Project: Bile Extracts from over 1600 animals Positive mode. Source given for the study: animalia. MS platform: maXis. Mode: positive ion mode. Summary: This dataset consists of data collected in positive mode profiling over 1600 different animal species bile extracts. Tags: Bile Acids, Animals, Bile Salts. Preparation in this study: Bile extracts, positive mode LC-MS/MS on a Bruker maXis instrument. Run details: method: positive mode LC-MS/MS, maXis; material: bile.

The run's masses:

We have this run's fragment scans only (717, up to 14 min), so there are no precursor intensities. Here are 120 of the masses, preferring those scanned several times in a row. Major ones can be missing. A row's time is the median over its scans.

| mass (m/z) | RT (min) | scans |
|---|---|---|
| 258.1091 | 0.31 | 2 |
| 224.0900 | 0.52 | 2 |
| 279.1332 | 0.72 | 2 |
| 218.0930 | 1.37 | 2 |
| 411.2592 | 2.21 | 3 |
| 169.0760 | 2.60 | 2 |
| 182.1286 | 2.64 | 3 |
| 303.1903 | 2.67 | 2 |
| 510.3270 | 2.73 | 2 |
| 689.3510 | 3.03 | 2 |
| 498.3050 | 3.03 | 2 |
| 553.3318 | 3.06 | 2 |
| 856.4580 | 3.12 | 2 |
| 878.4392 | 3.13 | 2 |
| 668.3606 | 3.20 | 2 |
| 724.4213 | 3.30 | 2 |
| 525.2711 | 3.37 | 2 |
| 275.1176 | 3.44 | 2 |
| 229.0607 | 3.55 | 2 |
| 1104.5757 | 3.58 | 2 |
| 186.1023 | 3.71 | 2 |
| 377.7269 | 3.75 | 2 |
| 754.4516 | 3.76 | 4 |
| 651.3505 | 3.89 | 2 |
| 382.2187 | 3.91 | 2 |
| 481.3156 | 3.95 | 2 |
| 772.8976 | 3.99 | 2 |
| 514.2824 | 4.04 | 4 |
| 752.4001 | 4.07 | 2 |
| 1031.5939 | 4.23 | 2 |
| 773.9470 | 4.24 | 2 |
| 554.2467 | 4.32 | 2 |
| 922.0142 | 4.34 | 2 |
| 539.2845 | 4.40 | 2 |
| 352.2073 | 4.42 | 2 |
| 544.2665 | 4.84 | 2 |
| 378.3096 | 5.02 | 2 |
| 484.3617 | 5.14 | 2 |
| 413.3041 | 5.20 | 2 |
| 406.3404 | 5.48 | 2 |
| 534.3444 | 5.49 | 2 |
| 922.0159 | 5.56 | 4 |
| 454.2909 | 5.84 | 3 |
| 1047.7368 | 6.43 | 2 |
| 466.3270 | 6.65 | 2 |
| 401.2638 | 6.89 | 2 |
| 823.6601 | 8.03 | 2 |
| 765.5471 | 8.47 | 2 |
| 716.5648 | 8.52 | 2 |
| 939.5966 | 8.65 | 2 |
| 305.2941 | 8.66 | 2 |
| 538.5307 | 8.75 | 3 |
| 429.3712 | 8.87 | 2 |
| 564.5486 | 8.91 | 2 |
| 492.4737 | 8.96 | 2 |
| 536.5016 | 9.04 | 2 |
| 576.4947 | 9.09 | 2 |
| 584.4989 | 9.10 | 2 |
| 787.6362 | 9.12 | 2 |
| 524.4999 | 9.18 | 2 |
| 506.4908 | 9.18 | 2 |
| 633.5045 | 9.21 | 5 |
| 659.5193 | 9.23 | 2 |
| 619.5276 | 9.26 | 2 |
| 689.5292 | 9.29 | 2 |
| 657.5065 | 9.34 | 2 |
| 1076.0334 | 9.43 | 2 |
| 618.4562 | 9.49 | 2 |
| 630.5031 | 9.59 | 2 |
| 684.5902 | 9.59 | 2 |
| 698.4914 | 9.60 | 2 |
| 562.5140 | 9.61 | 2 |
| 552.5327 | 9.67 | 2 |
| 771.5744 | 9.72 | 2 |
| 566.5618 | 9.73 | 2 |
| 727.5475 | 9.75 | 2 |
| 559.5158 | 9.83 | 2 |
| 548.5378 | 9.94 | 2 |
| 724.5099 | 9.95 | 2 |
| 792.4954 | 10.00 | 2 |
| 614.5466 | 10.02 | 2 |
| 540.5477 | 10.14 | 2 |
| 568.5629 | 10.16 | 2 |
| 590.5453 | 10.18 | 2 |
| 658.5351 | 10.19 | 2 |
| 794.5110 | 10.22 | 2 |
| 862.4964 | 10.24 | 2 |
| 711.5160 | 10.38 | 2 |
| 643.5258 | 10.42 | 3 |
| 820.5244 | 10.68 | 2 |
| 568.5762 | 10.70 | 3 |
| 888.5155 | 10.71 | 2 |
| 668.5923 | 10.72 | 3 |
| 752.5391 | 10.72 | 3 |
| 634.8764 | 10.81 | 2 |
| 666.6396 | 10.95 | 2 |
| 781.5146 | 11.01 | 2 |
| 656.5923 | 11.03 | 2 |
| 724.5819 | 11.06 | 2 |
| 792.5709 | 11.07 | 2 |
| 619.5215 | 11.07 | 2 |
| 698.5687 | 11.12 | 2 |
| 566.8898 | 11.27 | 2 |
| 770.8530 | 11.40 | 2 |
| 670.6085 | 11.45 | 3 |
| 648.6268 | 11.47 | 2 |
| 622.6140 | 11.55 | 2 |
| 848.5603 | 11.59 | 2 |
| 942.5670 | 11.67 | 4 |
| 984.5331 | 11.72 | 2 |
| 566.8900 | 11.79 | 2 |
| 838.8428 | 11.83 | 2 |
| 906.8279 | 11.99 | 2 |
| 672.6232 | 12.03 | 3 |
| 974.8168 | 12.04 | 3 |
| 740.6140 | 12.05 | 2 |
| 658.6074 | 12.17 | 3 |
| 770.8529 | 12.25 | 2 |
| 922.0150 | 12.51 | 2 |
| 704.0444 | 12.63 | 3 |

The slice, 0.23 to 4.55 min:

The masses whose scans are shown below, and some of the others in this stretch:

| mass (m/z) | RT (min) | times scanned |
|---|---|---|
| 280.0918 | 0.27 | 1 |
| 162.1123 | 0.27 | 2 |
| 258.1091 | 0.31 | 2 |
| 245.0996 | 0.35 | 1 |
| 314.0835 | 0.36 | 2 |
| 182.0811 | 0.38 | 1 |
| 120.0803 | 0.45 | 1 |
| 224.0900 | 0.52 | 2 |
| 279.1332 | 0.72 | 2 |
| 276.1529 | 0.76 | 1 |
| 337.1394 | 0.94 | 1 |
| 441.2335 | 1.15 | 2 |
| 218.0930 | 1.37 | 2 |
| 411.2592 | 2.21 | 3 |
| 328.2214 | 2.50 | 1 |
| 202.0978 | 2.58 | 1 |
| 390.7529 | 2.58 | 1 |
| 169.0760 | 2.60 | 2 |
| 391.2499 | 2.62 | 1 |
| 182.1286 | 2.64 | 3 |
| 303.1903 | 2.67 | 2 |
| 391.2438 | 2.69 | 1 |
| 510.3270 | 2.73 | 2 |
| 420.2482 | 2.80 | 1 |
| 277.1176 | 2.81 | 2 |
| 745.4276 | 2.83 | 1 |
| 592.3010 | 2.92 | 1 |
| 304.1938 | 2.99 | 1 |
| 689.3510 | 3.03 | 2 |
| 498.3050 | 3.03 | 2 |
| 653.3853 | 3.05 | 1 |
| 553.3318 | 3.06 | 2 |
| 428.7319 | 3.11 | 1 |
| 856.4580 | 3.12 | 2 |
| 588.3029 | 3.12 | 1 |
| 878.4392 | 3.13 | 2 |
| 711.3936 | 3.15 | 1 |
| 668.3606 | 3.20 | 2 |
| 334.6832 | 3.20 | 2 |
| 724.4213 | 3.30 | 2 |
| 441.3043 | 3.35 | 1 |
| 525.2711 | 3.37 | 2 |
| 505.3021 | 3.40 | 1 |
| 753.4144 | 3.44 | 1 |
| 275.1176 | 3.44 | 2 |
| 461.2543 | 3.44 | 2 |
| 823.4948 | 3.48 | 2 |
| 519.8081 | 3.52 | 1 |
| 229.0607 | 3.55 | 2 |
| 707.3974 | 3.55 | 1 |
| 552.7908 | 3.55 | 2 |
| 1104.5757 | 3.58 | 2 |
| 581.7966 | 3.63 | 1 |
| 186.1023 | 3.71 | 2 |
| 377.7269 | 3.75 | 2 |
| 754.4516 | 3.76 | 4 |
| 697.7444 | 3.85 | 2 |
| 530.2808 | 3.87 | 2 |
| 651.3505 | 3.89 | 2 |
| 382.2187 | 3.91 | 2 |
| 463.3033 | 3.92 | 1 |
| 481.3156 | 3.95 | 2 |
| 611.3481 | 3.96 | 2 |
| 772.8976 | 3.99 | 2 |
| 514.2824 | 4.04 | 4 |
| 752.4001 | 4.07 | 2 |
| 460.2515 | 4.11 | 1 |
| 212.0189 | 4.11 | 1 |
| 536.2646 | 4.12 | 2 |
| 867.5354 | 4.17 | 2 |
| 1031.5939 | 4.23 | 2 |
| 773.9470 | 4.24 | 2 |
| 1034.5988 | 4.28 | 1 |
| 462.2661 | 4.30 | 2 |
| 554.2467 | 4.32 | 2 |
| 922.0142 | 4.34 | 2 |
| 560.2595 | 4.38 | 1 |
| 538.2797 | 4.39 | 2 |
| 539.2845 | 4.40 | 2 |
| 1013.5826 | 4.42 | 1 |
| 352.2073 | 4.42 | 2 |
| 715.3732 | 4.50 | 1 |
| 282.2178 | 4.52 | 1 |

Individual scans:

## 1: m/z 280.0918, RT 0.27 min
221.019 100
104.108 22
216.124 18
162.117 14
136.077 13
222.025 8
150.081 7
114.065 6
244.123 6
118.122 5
Tentatively Glycero-3-phosphocholine, C[N+](C)(C)CCOP(=O)([O-])OCC(O)CO (C8H20NO6P, [M+Na]+). Class: Glycerophospholipids.
Peak formulas, by exact mass:
  m/z 221.019 C5H11NaO6P+ (C3H9N lost)
  m/z 118.122 C6H16NO+ (C2H4NaO5P lost)
  m/z 104.108 C5H14NO+ (C3H6NaO5P lost)
Candidates for C8H20NO6P [M+Na]+, with the chance of each:
  Glycero-3-phosphocholine, C[N+](C)(C)CCOP(=O)([O-])OCC(O)CO (58%)
  beta-glycerylphosphocholine, C[N+](C)(C)CCOP(=O)([O-])OC(CO)CO (12%)
  not listed (30%)

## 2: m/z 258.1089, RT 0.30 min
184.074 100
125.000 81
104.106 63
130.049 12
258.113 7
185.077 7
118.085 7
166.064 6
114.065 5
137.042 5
Elutes with scan 1, and together they fit one molecule, C8H20NO6P, as [M+Na]+ there and [M+H]+ here. So this ion is probably C8H21NO6P+.
Peak formulas, by exact mass:
  m/z 184.074 C5H15NO4P+ (C3H6O2 lost)
  m/z 130.049 C5H8NO3+
  m/z 125.000 C2H6O4P+ (C6H15NO2 lost)
  m/z 118.085 C5H12NO2+ (C3H9O4P lost)
  m/z 104.106 C5H14NO+ (C3H7O5P lost)

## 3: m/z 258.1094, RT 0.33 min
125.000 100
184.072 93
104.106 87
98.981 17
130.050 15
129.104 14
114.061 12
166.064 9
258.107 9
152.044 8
Comes out with scan 1, and the two masses fit one molecule, C8H20NO6P, as [M+Na]+ there and [M+H]+ here. That would make the ion C8H21NO6P+.
Peak formulas, by exact mass:
  m/z 258.107 C8H21NO6P+ precursor
  m/z 184.072 C5H15NO4P+ (C3H6O2 lost)
  m/z 130.050 C5H8NO3+
  m/z 125.000 C2H6O4P+ (C6H15NO2 lost)
  m/z 104.106 C5H14NO+ (C3H7O5P lost)

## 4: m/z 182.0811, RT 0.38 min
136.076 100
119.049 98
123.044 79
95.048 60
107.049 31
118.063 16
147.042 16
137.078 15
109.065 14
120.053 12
C9H11NO3, [M+H]+: Tyrosine or an isomer (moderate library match). NC(Cc1ccc(O)cc1)C(=O)O Alternative with the same formula: o-Tyrosine (NC(Cc1ccccc1O)C(=O)O). (Carboxylic acids and derivatives).
Peak formulas, by exact mass:
  m/z 147.042 C9H7O2+ (H2O + NH3 lost)
  m/z 136.076 C8H10NO+ (CH2O2 lost)
  m/z 123.044 C7H7O2+ (C2H5NO lost)
  m/z 119.049 C8H7O+ (CH5NO2 lost)
  m/z 109.065 C7H9O+ (C2H3NO2 lost)
  m/z 107.049 C7H7O+ (C2H5NO2 lost)
  m/z 95.048 C6H7O+ (C3H5NO2 lost)

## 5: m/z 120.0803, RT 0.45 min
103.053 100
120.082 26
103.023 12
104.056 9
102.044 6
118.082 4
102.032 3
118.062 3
The ion is C8H10N+.
Peak formulas, by exact mass:
  m/z 103.053 C8H7+ (NH3 lost)

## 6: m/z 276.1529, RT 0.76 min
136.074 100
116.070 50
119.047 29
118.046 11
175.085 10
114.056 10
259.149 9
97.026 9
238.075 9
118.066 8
Small ions: 116.070 C5H10NO2+.

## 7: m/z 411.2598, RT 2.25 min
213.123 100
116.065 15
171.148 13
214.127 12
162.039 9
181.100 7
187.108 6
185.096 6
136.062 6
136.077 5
[M+H]+ of C20H34N4O5; probably CC(C)C(N)C(=O)NC(C(=O)N1CCCC1C(=O)N1CCCC1C(=O)O)C(C)C or a near isomer. Class: Polypeptides. A better scan would help confirm this.
Peak formulas, by exact mass:
  m/z 213.123 C10H17N2O3+ (C10H18N2O2 lost)
  m/z 187.108 C8H15N2O3+
  m/z 185.096 C13H13O+
  m/z 181.100 C14H13+
  m/z 171.148 C9H19N2O+
  m/z 162.039 C5H8NO5+

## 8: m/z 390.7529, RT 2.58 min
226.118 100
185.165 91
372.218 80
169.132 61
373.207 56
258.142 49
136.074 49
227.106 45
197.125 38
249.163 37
Not annotated.

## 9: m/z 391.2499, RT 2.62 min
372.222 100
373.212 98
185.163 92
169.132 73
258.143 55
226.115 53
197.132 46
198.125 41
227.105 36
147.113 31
No confident match or formula.

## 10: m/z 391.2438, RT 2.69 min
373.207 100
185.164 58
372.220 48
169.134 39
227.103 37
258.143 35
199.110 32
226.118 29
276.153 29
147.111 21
Small ions: 147.111 C6H15N2O2+.

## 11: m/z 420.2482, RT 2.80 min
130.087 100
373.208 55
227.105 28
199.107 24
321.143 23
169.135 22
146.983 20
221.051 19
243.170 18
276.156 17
Small ions: 130.087 C6H12NO2+.

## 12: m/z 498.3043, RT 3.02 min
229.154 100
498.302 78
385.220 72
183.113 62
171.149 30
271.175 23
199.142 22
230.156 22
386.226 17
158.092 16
Best ion formula, uncertain: C26H44NO8+. This ion alone may not settle the call.

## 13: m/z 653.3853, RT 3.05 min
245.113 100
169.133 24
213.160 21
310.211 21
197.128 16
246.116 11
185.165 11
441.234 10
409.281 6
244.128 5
Tentatively CC(C)CC(NC(=O)C(N)C(C)C)C(=O)N1CCCC1C(=O)NC(C(=O)N1CCCC1C(=O)NC(CCC(=O)O)C(=O)O)C(C)C or a related isomer (C31H52N6O9, [M+H]+).
Peak formulas, by exact mass:
  m/z 441.234 C20H33N4O7+
  m/z 310.211 C16H28N3O3+
  m/z 244.128 C10H18N3O4+
  m/z 213.160 C11H21N2O2+
  m/z 197.128 C10H17N2O2+
  m/z 185.165 C10H21N2O+
  m/z 169.133 C9H17N2O+

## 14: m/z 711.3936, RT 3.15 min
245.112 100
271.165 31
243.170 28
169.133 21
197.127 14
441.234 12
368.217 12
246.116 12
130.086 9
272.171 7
No confident match or formula.

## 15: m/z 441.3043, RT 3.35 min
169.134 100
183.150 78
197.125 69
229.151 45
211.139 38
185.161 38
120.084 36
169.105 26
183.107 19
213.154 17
Best ion formula, uncertain: C22H41N4O5+.
Peak formulas, by exact mass:
  m/z 211.139 C6H19N4O4+
  m/z 197.125 C5H17N4O4+
  m/z 183.150 C10H19N2O+
  m/z 183.107 C4H15N4O4+
  m/z 169.134 C9H17N2O+
Candidates for C22H40N4O5 [M+H]+, with the chance of each:
  CCC(C)C(N)C(=O)N1CCCC1C(=O)NC(C(=O)NC(C(=O)O)C(C)CC)C(C)C (in silico) (4%)
  CCC(C)C(NC(=O)C(NC(=O)C1CCCN1C(=O)C(N)C(C)C)C(C)CC)C(=O)O (in silico) (3%)
  CCC(C)C(NC(=O)C1CCCN1C(=O)C(N)C(C)C)C(=O)NC(CC(C)C)C(=O)O (in silico) (3%)
  not listed (90%)

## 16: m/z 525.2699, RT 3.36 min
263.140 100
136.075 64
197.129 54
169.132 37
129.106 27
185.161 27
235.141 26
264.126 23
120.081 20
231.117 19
Possibly a dimer of the ion at 263.140.

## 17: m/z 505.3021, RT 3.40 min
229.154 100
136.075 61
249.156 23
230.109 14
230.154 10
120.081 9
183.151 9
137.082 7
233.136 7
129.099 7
Tentatively CCC(C)C(NC(=O)C1CCCN1C(=O)C(NC(=O)C(N)Cc1ccc(O)cc1)C(C)CC)C(=O)O or a related isomer (C26H40N4O6, [M+H]+).
Peak formulas, by exact mass:
  m/z 249.156 C9H21N4O4+
  m/z 230.154 C15H20NO+
  m/z 229.154 C11H21N2O3+
  m/z 137.082 C6H9N4+
  m/z 136.075 C8H10NO+
  m/z 120.081 C8H10N+
Candidates for C26H40N4O6 [M+H]+, with the chance of each:
  CCC(C)C(NC(=O)C1CCCN1C(=O)C(NC(=O)C(N)Cc1ccc(O)cc1)C(C)CC)C(=O)O (38%)
  CCC(C)C(NC(=O)C1CCCN1C(=O)C(CC(C)C)NC(=O)C(N)Cc1ccc(O)cc1)C(=O)O (in silico) (3%)
  CCC(C)C(NC(=O)C(N)Cc1ccc(O)cc1)C(=O)N1CCCC1C(=O)NC(CC(C)C)C(=O)O (in silico) (3%)
  not listed (56%)

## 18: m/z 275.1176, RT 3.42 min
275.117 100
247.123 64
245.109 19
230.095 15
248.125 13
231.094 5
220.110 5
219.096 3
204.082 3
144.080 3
Best ion formula, uncertain: C18H15N2O+.
Peak formulas, by exact mass:
  m/z 275.117 C18H15N2O+ precursor
  m/z 247.123 C17H15N2+ (CO lost)
  m/z 230.095 C17H12N+ (CH3NO lost)
  m/z 220.110 C16H14N+ (C2HNO lost)
  m/z 144.080 C10H10N+ (C8H5NO lost)

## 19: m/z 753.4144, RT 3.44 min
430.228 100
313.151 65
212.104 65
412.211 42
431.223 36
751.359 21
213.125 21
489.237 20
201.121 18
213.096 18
No confident match or formula.

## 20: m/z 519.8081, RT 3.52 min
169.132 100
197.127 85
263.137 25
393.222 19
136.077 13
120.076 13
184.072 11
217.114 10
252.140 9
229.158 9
Unassigned.

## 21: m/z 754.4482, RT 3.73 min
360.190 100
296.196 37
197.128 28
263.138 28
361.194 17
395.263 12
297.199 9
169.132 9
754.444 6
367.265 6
C39H60N7O8+; most likely C39H59N7O8 as [M+H]+. No structure assigned. Class: Polypeptides.
Peak formulas, by exact mass:
  m/z 754.444 C39H60N7O8+ precursor
  m/z 296.196 C15H26N3O3+
  m/z 263.138 C14H19N2O3+
  m/z 197.128 C10H17N2O2+
  m/z 169.132 C9H17N2O+
Candidates for C39H59N7O8 [M+H]+, with the chance of each:
  CC(C)C(N)C(=O)N1CCCC1C(=O)NC(C(=O)NC(C(=O)N1CCCC1C(=O)N1CCCC1C(=O)NC(Cc1ccccc1)C(=O)O)C(C)C)C(C)C (in silico) (12%)
  not listed (88%)

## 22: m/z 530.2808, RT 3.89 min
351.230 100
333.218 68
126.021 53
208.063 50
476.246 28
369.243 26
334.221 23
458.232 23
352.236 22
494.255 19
The ion is C26H44NO8S+. Class: Steroids and steroid derivatives.
Peak formulas, by exact mass:
  m/z 494.255 C26H40NO6S+ (2 H2O lost)
  m/z 476.246 C26H38NO5S+ (3 H2O lost)
  m/z 458.232 C26H36NO4S+
  m/z 351.230 C24H31O2+
  m/z 333.218 C24H29O+
  m/z 208.063 C7H14NO4S+
  m/z 126.021 C2H8NO3S+
Candidates for C26H43NO8S [M+H]+, with the chance of each:
  CC(C=CC(=O)NCCS(=O)(=O)O)C1CCC2C3C(O)C(O)C4CC(O)CCC4(C)C3CC(O)C12C (12%)
  CC(CCC(=O)NCCS(=O)(=O)O)C1CCC2C3C(OO)C=C4CC(O)CCC4(C)C3CC(O)C12C (in silico) (3%)
  not listed (85%)

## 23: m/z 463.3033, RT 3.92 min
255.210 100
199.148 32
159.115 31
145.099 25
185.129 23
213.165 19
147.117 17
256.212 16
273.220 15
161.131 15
Best ion formula, uncertain: C27H43O6+. A better scan would help confirm this.
Peak formulas, by exact mass:
  m/z 273.220 C19H29O+ (C8H14O5 lost)
  m/z 255.210 C19H27+
  m/z 213.165 C16H21+
  m/z 199.148 C15H19+
  m/z 161.131 C12H17+
  m/z 159.115 C12H15+
  m/z 147.117 C11H15+
  m/z 145.099 C11H13+

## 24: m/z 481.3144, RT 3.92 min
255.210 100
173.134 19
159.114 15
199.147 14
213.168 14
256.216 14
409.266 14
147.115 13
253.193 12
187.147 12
Best ion formula, uncertain: C27H45O7+. This ion alone may not settle the call.
Peak formulas, by exact mass:
  m/z 255.210 C19H27+
  m/z 253.193 C19H25+
  m/z 199.147 C15H19+
  m/z 187.147 C14H19+
  m/z 147.115 C11H15+

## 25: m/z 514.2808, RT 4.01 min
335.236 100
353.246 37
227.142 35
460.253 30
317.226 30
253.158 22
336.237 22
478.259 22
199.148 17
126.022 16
Likely 7-oxo-taurodeoxycholate, CC(CCC(=O)NCCS(=O)(=O)O)C1CCC2C3C(=O)CC4CC(O)CCC4(C)C3CC(O)C12C (C26H43NO7S, [M+H]+). Class: Steroids and steroid derivatives.
Peak formulas, by exact mass:
  m/z 478.259 C26H40NO5S+ (2 H2O lost)
  m/z 460.253 C26H38NO4S+ (3 H2O lost)
  m/z 253.158 C18H21O+
  m/z 227.142 C16H19O+
  m/z 199.148 C15H19+
  m/z 126.022 C2H8NO3S+
Candidates for C26H43NO7S [M+H]+, with the chance of each:
  7-oxo-taurodeoxycholate, CC(CCC(=O)NCCS(=O)(=O)O)C1CCC2C3C(=O)CC4CC(O)CCC4(C)C3CC(O)C12C (70%)
  not listed (30%)

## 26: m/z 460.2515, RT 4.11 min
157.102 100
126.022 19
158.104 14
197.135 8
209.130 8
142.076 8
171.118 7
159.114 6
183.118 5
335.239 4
Best ion formula, uncertain: C26H38NO4S+. May be an in-source fragment.
Peak formulas, by exact mass:
  m/z 335.239 C21H35OS+ (C5H3NO3 lost)
  m/z 209.130 C16H17+
  m/z 197.135 C12H21S+
  m/z 183.118 C14H15+
  m/z 171.118 C10H19S+
  m/z 157.102 C12H13+
  m/z 126.022 C2H8NO3S+

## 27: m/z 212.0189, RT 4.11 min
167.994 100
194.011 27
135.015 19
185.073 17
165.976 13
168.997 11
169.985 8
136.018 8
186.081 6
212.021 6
Likely 2-(1,3-benzothiazol-2-ylsulfanyl)ethanol, OCCSc1nc2ccccc2s1 (C9H9NOS2, [M+H]+). Class: Benzothiazoles. A better scan would help confirm this.
Peak formulas, by exact mass:
  m/z 212.021 C9H10NOS2+ precursor
  m/z 167.994 C7H6NS2+ (C2H4O lost)
  m/z 165.976 C7H4NS2+ (C2H6O lost)
Candidates for C9H9NOS2 [M+H]+, with the chance of each:
  2-(1,3-benzothiazol-2-ylsulfanyl)ethanol, OCCSc1nc2ccccc2s1 (74%)
  not listed (26%)

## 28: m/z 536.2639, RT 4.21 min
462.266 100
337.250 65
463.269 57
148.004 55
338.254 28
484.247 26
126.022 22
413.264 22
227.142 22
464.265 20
Appears at about the same time as scan 25, and the two masses fit one molecule, C26H43NO7S, as [M+H]+ there and [M+Na]+ here. Going by this scan only: Tentatively CC(CCC(=O)NCCS(=O)(=O)O)C1CCC2C3C(O)CC4CC(O)CCC4(C)C3CC(=O)C12C or a related isomer (C26H43NO7S, [M+Na]+).
Peak formulas, by exact mass:
  m/z 148.004 C2H7NNaO3S+
  m/z 126.022 C2H8NO3S+

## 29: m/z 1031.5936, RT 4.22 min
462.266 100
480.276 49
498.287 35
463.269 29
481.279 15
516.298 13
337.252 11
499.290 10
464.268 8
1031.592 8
The ion is C52H91N2O14S2+. Class: Steroids and steroid derivatives.

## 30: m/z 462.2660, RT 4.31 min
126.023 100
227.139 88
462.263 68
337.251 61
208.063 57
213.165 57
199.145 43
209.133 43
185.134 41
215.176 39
Best ion formula, uncertain: C26H40NO4S+.
Peak formulas, by exact mass:
  m/z 462.263 C26H40NO4S+ precursor
  m/z 337.251 C24H33O+ (C2H7NO3S lost)
  m/z 215.176 C16H23+
  m/z 208.063 C7H14NO4S+
  m/z 185.134 C11H21S+
  m/z 126.023 C2H8NO3S+

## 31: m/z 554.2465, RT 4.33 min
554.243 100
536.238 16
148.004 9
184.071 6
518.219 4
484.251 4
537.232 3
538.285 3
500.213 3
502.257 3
Mass differences fit H2O to 536.238, 3 H2O to 500.213.

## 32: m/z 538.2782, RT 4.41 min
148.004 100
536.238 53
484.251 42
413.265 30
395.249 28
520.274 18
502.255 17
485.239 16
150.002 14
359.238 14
C26H45NNaO7S+; most likely C26H45NO7S as [M+Na]+. No structure assigned. Class: Steroids and steroid derivatives.
Peak formulas, by exact mass:
  m/z 150.002 C3H4NO6+
Candidates for C26H45NO7S [M+Na]+, with the chance of each:
  CC(CCC(=O)NCCS(=O)(=O)O)C1CCC2C3(O)CCC4CC(O)CCC4(C)C3CC(O)C12C (8%)
  Taurocholic acid, CC(CCC(=O)NCCS(=O)(=O)O)C1CCC2C3C(O)CC4CC(O)CCC4(C)C3CC(O)C12C (7%)
  CC(CC(=O)NCCS(=O)(=O)O)CC1CCC2C3C(O)CC4CC(O)CCC4(C)C3CC(O)C12C (4%)
  not listed (81%)

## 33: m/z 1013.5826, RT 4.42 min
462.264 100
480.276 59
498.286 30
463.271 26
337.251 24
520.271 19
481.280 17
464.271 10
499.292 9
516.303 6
Best ion formula, uncertain: C52H89N2O13S2+. This ion alone may not settle the call.

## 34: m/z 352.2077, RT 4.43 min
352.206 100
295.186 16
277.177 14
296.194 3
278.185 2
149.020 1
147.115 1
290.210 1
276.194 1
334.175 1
Mass differences fit C2H5NO2 to 277.177. Formula candidates: C17H29F3NO3+ 0.10.

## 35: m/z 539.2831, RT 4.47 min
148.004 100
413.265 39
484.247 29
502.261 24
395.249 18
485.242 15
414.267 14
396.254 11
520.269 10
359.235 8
[M+Na]+ of C26H45NO7S; probably Taurocholic acid, CC(CCC(=O)NCCS(=O)(=O)O)C1CCC2C3C(O)CC4CC(O)CCC4(C)C3CC(O)C12C or a near isomer. Class: Steroids and steroid derivatives. The selected precursor is its M+1 isotope peak.

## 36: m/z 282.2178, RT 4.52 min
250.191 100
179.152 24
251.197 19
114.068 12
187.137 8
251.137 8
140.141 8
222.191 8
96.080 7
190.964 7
C15H28N3O2+; most likely C15H27N3O2 as [M+H]+. No structure assigned.
Peak formulas, by exact mass:
  m/z 250.191 C14H24N3O+ (CH4O lost)
  m/z 179.152 C11H19N2+ (C4H9NO2 lost)
  m/z 96.080 C6H10N+ (C9H18N2O2 lost)

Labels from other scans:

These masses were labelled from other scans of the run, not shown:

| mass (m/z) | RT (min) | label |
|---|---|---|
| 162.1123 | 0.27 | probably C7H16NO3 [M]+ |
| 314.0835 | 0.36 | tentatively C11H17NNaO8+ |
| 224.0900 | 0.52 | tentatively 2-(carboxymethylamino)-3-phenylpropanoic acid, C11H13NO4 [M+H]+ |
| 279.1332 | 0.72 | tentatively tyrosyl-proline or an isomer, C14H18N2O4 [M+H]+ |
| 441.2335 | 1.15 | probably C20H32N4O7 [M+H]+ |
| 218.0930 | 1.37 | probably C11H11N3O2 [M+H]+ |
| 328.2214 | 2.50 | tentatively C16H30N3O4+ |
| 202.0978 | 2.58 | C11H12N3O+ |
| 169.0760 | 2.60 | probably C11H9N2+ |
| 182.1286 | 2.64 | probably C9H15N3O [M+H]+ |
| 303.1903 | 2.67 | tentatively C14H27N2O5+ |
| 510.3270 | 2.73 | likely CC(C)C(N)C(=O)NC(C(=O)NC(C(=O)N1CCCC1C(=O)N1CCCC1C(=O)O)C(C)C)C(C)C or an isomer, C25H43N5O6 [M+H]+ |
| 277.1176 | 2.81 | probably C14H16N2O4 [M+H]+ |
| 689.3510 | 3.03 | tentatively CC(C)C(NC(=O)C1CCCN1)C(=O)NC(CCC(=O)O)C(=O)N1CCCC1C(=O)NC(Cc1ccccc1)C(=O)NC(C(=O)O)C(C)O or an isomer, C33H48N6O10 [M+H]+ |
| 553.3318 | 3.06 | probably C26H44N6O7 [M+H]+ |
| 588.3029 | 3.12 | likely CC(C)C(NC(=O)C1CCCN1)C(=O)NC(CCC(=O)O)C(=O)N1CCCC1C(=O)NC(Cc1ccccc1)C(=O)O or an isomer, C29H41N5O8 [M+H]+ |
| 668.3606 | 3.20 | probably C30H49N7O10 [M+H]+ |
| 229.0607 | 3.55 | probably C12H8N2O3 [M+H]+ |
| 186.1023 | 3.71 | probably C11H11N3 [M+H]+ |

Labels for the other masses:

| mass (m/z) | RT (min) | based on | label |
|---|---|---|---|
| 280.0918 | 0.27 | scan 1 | tentatively Glycero-3-phosphocholine, C8H20NO6P [M+Na]+ |
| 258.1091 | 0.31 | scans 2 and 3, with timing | probably [M+H]+ of the molecule that gives 280.0918 (tentatively Glycero-3-phosphocholine) |
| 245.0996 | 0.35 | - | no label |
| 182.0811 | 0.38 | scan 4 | tentatively Tyrosine or an isomer, C9H11NO3 [M+H]+ |
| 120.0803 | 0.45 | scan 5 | C8H10N+ |
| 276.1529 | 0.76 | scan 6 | no label |
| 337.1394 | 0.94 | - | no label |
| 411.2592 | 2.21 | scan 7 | likely CC(C)C(N)C(=O)NC(C(=O)N1CCCC1C(=O)N1CCCC1C(=O)O)C(C)C or an isomer, C20H34N4O5 [M+H]+ |
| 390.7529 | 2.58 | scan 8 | no label |
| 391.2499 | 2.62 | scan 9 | no label |
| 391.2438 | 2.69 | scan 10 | no label |
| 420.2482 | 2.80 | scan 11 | no label |
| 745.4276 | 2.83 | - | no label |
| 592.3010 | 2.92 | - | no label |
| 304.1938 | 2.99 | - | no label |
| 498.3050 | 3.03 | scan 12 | tentatively C26H44NO8+ |
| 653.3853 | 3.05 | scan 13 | tentatively CC(C)CC(NC(=O)C(N)C(C)C)C(=O)N1CCCC1C(=O)NC(C(=O)N1CCCC1C(=O)NC(CCC(=O)O)C(=O)O)C(C)C or an isomer, C31H52N6O9 [M+H]+ |
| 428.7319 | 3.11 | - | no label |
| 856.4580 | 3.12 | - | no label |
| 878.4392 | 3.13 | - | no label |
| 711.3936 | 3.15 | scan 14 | no label |
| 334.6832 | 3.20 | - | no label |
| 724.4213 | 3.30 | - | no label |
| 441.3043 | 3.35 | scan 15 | tentatively C22H41N4O5+ |
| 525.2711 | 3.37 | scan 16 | no label |
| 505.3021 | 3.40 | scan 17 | tentatively CCC(C)C(NC(=O)C1CCCN1C(=O)C(NC(=O)C(N)Cc1ccc(O)cc1)C(C)CC)C(=O)O or an isomer, C26H40N4O6 [M+H]+ |
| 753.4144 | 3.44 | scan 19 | no label |
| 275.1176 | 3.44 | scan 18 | tentatively C18H15N2O+ |
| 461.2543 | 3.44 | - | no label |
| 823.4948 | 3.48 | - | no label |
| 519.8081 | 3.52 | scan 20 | no label |
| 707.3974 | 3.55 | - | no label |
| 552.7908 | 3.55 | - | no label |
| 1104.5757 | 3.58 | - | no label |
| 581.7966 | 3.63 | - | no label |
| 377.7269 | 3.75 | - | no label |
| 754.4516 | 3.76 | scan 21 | probably C39H59N7O8 [M+H]+ |
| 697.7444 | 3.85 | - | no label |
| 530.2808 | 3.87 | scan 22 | C26H44NO8S+ |
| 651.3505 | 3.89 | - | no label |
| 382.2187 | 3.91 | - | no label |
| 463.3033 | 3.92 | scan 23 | tentatively C27H43O6+ |
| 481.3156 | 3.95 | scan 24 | tentatively C27H45O7+ |
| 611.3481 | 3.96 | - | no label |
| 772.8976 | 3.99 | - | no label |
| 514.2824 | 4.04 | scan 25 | likely 7-oxo-taurodeoxycholate, C26H43NO7S [M+H]+ |
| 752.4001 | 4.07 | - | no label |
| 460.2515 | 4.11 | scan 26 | tentatively C26H38NO4S+ |
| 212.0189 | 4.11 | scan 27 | likely 2-(1,3-benzothiazol-2-ylsulfanyl)ethanol, C9H9NOS2 [M+H]+, usually a lab contaminant |
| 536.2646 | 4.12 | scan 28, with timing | tentatively CC(CCC(=O)NCCS(=O)(=O)O)C1CCC2C3C(O)CC4CC(O)CCC4(C)C3CC(=O)C12C or an isomer, C26H43NO7S [M+Na]+, though it may just be [M+Na]+ of the molecule that gives 514.2824 (likely 7-oxo-taurodeoxycholate) |
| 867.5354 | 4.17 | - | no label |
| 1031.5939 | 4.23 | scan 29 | C52H91N2O14S2+ |
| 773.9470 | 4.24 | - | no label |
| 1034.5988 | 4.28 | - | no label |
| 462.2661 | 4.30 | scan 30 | tentatively C26H40NO4S+ |
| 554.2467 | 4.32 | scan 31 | no label |
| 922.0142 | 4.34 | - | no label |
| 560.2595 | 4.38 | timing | probably [M+2Na-H]+ of the molecule that gives 538.2797 (C26H45NO7S) |
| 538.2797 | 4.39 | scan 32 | probably C26H45NO7S [M+Na]+ |
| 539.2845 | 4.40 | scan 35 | perhaps an isotope peak of C26H45NNaO7S+ |
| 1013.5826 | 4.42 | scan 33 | tentatively C52H89N2O13S2+ |
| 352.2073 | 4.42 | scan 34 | no label |
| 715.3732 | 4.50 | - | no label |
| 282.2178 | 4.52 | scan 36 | probably C15H27N3O2 [M+H]+ |

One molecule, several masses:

- At 0.27 min, 2 masses probably come from one molecule, tentatively Glycero-3-phosphocholine (C8H20NO6P): 280.0918 [M+Na]+ and 258.1091 [M+H]+.
- At 4.39 min, 2 masses probably come from one molecule, C26H45NO7S: 538.2797 [M+Na]+ and 560.2595 [M+2Na-H]+.